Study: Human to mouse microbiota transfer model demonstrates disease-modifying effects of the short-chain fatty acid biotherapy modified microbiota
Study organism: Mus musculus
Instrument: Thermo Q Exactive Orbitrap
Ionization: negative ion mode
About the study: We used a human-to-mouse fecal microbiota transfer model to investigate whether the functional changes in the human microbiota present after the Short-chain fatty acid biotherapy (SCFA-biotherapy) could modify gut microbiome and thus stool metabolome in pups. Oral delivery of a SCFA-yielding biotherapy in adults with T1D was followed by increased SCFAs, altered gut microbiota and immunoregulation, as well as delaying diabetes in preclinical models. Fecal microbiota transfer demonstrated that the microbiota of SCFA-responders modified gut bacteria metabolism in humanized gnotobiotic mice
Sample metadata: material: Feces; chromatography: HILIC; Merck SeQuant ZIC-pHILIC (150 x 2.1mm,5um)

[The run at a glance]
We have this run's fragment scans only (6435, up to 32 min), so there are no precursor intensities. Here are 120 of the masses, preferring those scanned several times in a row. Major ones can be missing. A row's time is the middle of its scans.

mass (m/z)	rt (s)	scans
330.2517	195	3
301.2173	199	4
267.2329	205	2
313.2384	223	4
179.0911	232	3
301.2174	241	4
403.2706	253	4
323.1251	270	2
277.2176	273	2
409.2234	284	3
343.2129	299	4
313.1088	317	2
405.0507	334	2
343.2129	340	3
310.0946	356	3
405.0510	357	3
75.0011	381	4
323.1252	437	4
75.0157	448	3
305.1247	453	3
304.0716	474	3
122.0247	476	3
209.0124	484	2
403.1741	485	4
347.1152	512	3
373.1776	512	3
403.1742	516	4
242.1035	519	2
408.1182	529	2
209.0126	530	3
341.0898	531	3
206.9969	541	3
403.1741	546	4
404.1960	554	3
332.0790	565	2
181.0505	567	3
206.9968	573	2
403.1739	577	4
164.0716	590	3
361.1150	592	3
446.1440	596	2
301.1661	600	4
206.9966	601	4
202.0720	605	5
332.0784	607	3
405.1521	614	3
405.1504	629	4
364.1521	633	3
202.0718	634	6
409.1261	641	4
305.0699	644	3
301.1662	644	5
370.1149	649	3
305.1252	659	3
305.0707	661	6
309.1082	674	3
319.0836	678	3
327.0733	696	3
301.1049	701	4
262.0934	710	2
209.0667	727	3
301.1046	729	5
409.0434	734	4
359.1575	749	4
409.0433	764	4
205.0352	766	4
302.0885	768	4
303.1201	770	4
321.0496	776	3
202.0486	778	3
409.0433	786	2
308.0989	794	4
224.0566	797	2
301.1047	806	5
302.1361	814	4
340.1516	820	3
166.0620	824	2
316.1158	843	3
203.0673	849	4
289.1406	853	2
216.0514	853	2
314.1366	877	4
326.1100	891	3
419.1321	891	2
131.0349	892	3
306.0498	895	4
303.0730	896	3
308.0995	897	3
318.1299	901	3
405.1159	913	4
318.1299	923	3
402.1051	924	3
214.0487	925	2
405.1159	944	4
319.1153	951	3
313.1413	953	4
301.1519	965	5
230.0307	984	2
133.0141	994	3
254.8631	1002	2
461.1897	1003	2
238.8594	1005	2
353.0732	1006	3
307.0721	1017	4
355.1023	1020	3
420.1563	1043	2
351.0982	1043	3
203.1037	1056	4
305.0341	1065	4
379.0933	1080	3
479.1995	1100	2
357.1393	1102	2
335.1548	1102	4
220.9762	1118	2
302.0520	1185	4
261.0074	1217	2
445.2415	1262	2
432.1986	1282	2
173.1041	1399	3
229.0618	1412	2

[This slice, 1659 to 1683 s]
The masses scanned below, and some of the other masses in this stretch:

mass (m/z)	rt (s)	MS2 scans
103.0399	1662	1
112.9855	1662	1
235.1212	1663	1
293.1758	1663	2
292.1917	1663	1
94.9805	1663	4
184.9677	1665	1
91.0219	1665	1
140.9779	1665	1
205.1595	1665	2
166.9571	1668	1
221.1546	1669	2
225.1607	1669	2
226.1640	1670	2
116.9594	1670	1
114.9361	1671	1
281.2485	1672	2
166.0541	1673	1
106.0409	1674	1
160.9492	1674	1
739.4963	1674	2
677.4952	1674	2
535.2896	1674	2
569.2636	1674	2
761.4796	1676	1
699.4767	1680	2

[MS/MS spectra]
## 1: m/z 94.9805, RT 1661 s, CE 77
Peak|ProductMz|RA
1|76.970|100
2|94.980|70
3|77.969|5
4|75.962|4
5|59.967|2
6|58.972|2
Reads as inorganic or metal-containing ion. A better scan would help confirm this.

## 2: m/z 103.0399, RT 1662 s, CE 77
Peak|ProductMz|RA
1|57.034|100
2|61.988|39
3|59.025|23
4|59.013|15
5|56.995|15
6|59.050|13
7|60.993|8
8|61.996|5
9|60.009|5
Composition C4H7O3-; not identified further.
Fragment ions: 60.993: CHO3- (loss of C3H6); 59.050: C3H7O- (loss of CO2); 59.013: C2H3O2- (loss of C2H4O); 57.034: C3H5O- (loss of CH2O2)

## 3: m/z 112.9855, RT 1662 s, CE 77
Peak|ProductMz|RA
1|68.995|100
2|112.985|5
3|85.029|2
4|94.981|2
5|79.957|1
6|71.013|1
[M-H]- of C2HF3O2; best candidate, uncertain: Trifluoroacetic acid, O=C(O)C(F)(F)F.
Candidates for C2HF3O2 [M-H]-, with the chance of each: Trifluoroacetic acid, O=C(O)C(F)(F)F, p=53%; not listed, p=47%
Fragment ions: 112.985: C2F3O2- precursor; 68.995: CF3- (loss of CO2)

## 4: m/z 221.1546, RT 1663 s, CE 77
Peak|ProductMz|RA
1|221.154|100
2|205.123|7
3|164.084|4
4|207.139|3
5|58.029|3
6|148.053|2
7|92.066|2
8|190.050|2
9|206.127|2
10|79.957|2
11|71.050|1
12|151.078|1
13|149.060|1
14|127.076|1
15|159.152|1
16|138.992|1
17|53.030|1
[M-H]- of C14H22O2; best candidate, uncertain: 2,5-Di-tert-butylhydroquinone, CC(C)(C)c1cc(O)c(C(C)(C)C)cc1O.
Candidates for C14H22O2 [M-H]-, with the chance of each: 2,5-Di-tert-butylhydroquinone, CC(C)(C)c1cc(O)c(C(C)(C)C)cc1O, p=63%; 2,6-Di-tert-butylhydroquinone, CC(C)(C)c1cc(O)cc(C(C)(C)C)c1O, p=6%; not listed, p=31%
Fragment ions: 221.154: C14H21O2- precursor; 207.139: C13H19O2- (loss of CH2); 205.123: C13H17O2- (loss of CH4); 164.084: C10H12O2-•; 149.060: C9H9O2- (loss of C5H12); 127.076: C7H11O2- (loss of C7H10); 71.050: C4H7O-

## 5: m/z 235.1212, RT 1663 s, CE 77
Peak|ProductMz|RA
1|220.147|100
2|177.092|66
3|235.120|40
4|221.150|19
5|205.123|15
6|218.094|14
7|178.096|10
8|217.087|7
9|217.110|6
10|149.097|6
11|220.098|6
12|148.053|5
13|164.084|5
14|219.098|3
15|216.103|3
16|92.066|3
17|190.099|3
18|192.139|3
Losses from the precursor: NH3 to 218.094.

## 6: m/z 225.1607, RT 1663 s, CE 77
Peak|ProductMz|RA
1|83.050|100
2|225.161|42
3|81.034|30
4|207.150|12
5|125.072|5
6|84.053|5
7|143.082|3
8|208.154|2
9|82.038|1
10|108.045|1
Composition C12H21N2O2-; not identified further.
Fragment ions: 225.161: C12H21N2O2- precursor; 207.150: C12H19N2O- (loss of H2O); 125.072: C6H9N2O-; 83.050: C5H7O-; 81.034: C5H5O-

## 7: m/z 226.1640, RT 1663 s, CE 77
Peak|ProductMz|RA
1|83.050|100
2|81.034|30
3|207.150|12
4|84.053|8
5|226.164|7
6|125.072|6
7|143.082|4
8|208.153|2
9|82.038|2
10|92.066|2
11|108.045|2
Ion C12H21N2O2-, likely [M-H]- of C12H22N2O2; structure open. The selected precursor is its M+1 isotope peak.

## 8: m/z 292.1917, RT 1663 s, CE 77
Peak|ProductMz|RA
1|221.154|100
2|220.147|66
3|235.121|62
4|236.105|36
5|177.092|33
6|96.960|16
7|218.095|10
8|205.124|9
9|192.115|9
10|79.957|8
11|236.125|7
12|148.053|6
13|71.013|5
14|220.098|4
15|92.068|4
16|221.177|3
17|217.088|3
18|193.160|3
Ion C17H26NO3-, likely [M-H]- of C17H27NO3; structure open.
Fragment ions: 235.121: C13H17NO3-•; 221.154: C14H21O2- (loss of C3H5NO); 220.147: C14H20O2-•; 220.098: C12H14NO3- (loss of C5H12); 205.124: C13H17O2- (loss of C4H9NO); 177.092: C11H13O2-; 71.013: C3H3O2-

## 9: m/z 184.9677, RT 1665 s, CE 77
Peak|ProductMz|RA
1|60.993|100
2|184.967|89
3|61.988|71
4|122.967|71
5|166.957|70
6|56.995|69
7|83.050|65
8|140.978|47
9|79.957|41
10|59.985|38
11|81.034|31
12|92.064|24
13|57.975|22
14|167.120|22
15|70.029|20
Losses from the precursor: H2O to 166.957, CO2 to 140.978.

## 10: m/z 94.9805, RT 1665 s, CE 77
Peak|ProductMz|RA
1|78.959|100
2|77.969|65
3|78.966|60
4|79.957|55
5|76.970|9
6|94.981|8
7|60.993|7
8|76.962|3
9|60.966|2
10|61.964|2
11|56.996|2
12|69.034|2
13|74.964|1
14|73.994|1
Reads as inorganic or metal-containing ion.

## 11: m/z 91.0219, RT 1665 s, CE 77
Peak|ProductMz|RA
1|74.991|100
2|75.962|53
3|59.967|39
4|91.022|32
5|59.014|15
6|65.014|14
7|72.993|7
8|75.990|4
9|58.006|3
No annotation. The spectrum may be mixed.

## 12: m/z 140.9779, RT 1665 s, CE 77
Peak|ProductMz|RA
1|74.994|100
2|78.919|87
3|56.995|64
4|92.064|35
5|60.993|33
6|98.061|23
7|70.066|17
Unassigned.

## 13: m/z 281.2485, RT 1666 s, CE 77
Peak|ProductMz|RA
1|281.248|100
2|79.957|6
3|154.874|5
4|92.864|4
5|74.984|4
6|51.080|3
Composition C18H33O2-; not identified further.

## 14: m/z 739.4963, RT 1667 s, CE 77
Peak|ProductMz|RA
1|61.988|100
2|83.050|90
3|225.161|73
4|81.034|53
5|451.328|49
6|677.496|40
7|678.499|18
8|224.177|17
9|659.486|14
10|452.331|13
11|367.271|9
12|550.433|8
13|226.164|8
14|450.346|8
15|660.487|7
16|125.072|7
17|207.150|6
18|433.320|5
Low-mass fragments fit 125.072 C6H9N2O-, 83.050 C5H7O-, 81.034 C5H5O-.

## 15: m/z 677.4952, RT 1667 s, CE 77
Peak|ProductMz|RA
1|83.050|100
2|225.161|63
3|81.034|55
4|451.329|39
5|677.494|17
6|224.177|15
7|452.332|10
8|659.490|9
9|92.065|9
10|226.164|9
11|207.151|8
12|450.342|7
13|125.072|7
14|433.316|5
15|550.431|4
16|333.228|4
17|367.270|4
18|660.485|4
Best ion formula, uncertain: C36H65N6O6-.
Fragment ions: 677.494: C36H65N6O6- precursor; 550.431: C30H56N5O4-; 451.329: C24H43N4O4-; 433.316: C24H41N4O3-; 225.161: C12H21N2O2-; 224.177: C12H22N3O-; 125.072: C6H9N2O-; 83.050: C5H7O-; 81.034: C5H5O-

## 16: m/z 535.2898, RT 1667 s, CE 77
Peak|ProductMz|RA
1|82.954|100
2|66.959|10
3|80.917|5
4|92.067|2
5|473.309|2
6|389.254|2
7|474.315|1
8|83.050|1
Ranked ion formulas (unconfirmed): C24H44ClN4O7-, score 0.11.

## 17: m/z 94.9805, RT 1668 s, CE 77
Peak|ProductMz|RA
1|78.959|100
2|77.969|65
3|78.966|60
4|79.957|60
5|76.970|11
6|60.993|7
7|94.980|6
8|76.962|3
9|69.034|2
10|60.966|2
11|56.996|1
Reads as inorganic or metal-containing ion.

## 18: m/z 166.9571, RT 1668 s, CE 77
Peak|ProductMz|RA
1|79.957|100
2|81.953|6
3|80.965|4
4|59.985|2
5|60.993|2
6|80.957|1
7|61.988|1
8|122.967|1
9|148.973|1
Reads as inorganic or metal-containing ion.

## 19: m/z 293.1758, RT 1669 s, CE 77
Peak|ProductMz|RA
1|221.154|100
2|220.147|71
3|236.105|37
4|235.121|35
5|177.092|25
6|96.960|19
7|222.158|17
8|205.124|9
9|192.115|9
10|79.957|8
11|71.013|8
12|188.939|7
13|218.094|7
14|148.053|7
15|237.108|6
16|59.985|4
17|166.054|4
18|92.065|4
Best ion formula, uncertain: C17H25O4-. The call may need more than this one scan.
Candidates for C17H26O4 [M-H]-, with the chance of each: CC(C)(C)C1=CC(O)(CCC(=O)O)C=C(C(C)(C)C)C1=O, p=17%; (3,5-ditert-butyl-4-hydroxyphenyl) 3-hydroxypropanoate, CC(C)(C)c1cc(OC(=O)CCO)cc(C(C)(C)C)c1O, p=3%; not listed, p=80%
Fragment ions: 236.105: C13H16O4-•; 221.154: C14H21O2- (loss of C3H4O2); 220.147: C14H20O2-•; 205.124: C13H17O2- (loss of C4H8O2); 177.092: C11H13O2-; 71.013: C3H3O2-

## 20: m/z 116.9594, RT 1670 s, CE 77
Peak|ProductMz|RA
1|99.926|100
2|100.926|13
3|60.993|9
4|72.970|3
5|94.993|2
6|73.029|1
Reads as inorganic or metal-containing ion. The spectrum may be mixed.

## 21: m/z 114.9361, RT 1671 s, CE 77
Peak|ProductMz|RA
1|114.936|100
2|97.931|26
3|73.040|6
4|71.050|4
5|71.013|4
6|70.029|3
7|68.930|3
No confident match or formula. The spectrum may be mixed.

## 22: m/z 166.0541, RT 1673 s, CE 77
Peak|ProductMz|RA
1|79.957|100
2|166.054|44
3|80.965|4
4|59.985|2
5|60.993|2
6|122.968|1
Best ion formula, uncertain: C5H12NO3S-. Class: Organic sulfonic acids and derivatives.
Fragment ions: 166.054: C5H12NO3S- precursor; 80.965: HO3S- (loss of C5H11N)

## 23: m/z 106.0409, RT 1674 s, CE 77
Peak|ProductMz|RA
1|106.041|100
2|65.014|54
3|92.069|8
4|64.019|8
Ion C5H4N3-, likely [M-H]- of C5H5N3; structure open.
Fragment ions: 106.041: C5H4N3- precursor; 65.014: C3HN2- (loss of C2H3N); 64.019: C4H2N- (loss of CH2N2)

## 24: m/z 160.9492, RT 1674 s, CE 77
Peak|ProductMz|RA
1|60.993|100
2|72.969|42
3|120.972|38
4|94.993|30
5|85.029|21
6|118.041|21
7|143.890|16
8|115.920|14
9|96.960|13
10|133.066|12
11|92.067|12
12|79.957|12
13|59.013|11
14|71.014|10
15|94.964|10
No confident match or formula.

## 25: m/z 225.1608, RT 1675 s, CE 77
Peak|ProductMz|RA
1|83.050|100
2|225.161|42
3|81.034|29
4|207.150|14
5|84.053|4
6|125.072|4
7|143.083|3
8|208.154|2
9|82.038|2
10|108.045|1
Ion C12H21N2O2-, likely [M-H]- of C12H22N2O2; structure open.
Fragment ions: 225.161: C12H21N2O2- precursor; 207.150: C12H19N2O- (loss of H2O); 125.072: C6H9N2O-; 83.050: C5H7O-; 81.034: C5H5O-

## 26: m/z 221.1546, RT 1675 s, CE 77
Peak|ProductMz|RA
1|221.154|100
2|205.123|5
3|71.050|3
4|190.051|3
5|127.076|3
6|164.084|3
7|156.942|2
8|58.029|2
Ion C14H21O2-, likely [M-H]- of C14H22O2; structure open.
Candidates for C14H22O2 [M-H]-, with the chance of each: 2,5-Di-tert-butylhydroquinone, CC(C)(C)c1cc(O)c(C(C)(C)C)cc1O, p=49%; 2,6-Di-tert-butylhydroquinone, CC(C)(C)c1cc(O)cc(C(C)(C)C)c1O, p=27%; not listed, p=24%
Fragment ions: 221.154: C14H21O2- precursor; 205.123: C13H17O2- (loss of CH4); 164.084: C10H12O2-•; 127.076: C7H11O2- (loss of C7H10); 71.050: C4H7O-

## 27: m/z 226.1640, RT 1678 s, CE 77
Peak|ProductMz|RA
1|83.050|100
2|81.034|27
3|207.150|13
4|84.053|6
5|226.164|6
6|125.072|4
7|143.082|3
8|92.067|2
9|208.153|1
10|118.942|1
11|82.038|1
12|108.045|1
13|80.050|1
Ion C12H21N2O2-, likely [M-H]- of C12H22N2O2; structure open. The selected precursor is its M+1 isotope peak.

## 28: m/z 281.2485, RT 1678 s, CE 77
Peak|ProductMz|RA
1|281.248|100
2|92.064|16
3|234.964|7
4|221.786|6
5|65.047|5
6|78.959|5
Composition C18H33O2-; not identified further.

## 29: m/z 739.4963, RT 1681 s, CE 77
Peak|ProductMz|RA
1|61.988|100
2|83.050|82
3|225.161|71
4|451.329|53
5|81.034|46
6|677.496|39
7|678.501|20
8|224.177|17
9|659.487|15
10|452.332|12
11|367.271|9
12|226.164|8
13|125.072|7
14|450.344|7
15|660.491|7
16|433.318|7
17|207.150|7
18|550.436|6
Low-mass fragments fit 125.072 C6H9N2O-, 83.050 C5H7O-, 81.034 C5H5O-. Ranked ion formulas (unconfirmed): C37H67N6O9-, score 0.14.

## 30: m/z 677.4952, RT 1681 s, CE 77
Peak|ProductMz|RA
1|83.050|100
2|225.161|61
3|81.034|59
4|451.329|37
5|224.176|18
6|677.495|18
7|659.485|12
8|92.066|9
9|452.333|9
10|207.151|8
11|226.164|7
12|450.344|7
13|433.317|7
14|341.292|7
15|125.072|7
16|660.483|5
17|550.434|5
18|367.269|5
Best ion formula, uncertain: C36H65N6O6-.
Fragment ions: 677.495: C36H65N6O6- precursor; 659.485: C36H63N6O5- (loss of H2O); 451.329: C24H43N4O4-; 450.344: C24H44N5O3-; 433.317: C24H41N4O3-; 341.292: C18H37N4O2-; 225.161: C12H21N2O2-; 224.176: C12H22N3O-; 207.151: C12H19N2O-; 125.072: C6H9N2O-; 83.050: C5H7O-; 81.034: C5H5O-

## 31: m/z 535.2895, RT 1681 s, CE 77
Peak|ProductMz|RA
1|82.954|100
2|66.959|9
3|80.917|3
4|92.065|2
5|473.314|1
Ranked ion formulas (unconfirmed): C24H44ClN4O7-, score 0.10.

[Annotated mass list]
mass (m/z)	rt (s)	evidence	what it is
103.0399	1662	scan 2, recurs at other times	C4H7O3- (perhaps background, or a peak's tail)
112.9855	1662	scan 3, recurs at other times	tentatively Trifluoroacetic acid, C2HF3O2 [M-H]-, usually a lab contaminant (perhaps background, or a peak's tail)
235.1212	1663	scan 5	unknown
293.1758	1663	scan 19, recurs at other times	tentatively C17H25O4- (perhaps background, or a peak's tail)
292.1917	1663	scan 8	probably C17H27NO3 [M-H]-
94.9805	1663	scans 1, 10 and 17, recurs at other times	probably an inorganic or metal-containing ion (perhaps background, or a peak's tail)
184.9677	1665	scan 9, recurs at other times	unknown (perhaps background, or a peak's tail)
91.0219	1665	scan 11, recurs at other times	unknown (perhaps background, or a peak's tail)
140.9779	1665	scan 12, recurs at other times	unknown (perhaps background, or a peak's tail)
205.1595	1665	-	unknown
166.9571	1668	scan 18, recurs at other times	probably an inorganic or metal-containing ion (perhaps background, or a peak's tail)
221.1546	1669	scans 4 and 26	tentatively 2,5-Di-tert-butylhydroquinone, C14H22O2 [M-H]-, usually a lab contaminant
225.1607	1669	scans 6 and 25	probably C12H22N2O2 [M-H]-
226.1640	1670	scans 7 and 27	perhaps an isotope peak of C12H21N2O2-
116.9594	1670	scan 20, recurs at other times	probably an inorganic or metal-containing ion (perhaps background, or a peak's tail)
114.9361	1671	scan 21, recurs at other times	unknown (perhaps background, or a peak's tail)
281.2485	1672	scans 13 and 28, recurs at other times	probably C18H33O2- (perhaps background, or a peak's tail)
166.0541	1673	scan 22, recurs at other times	tentatively C5H12NO3S- (perhaps background, or a peak's tail)
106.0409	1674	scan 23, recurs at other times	probably C5H5N3 [M-H]- (perhaps background, or a peak's tail)
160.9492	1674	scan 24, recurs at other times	unknown (perhaps background, or a peak's tail)
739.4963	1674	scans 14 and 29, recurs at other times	unknown (perhaps background, or a peak's tail)
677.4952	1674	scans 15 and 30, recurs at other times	tentatively C36H65N6O6- (perhaps background, or a peak's tail)
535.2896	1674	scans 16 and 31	unknown
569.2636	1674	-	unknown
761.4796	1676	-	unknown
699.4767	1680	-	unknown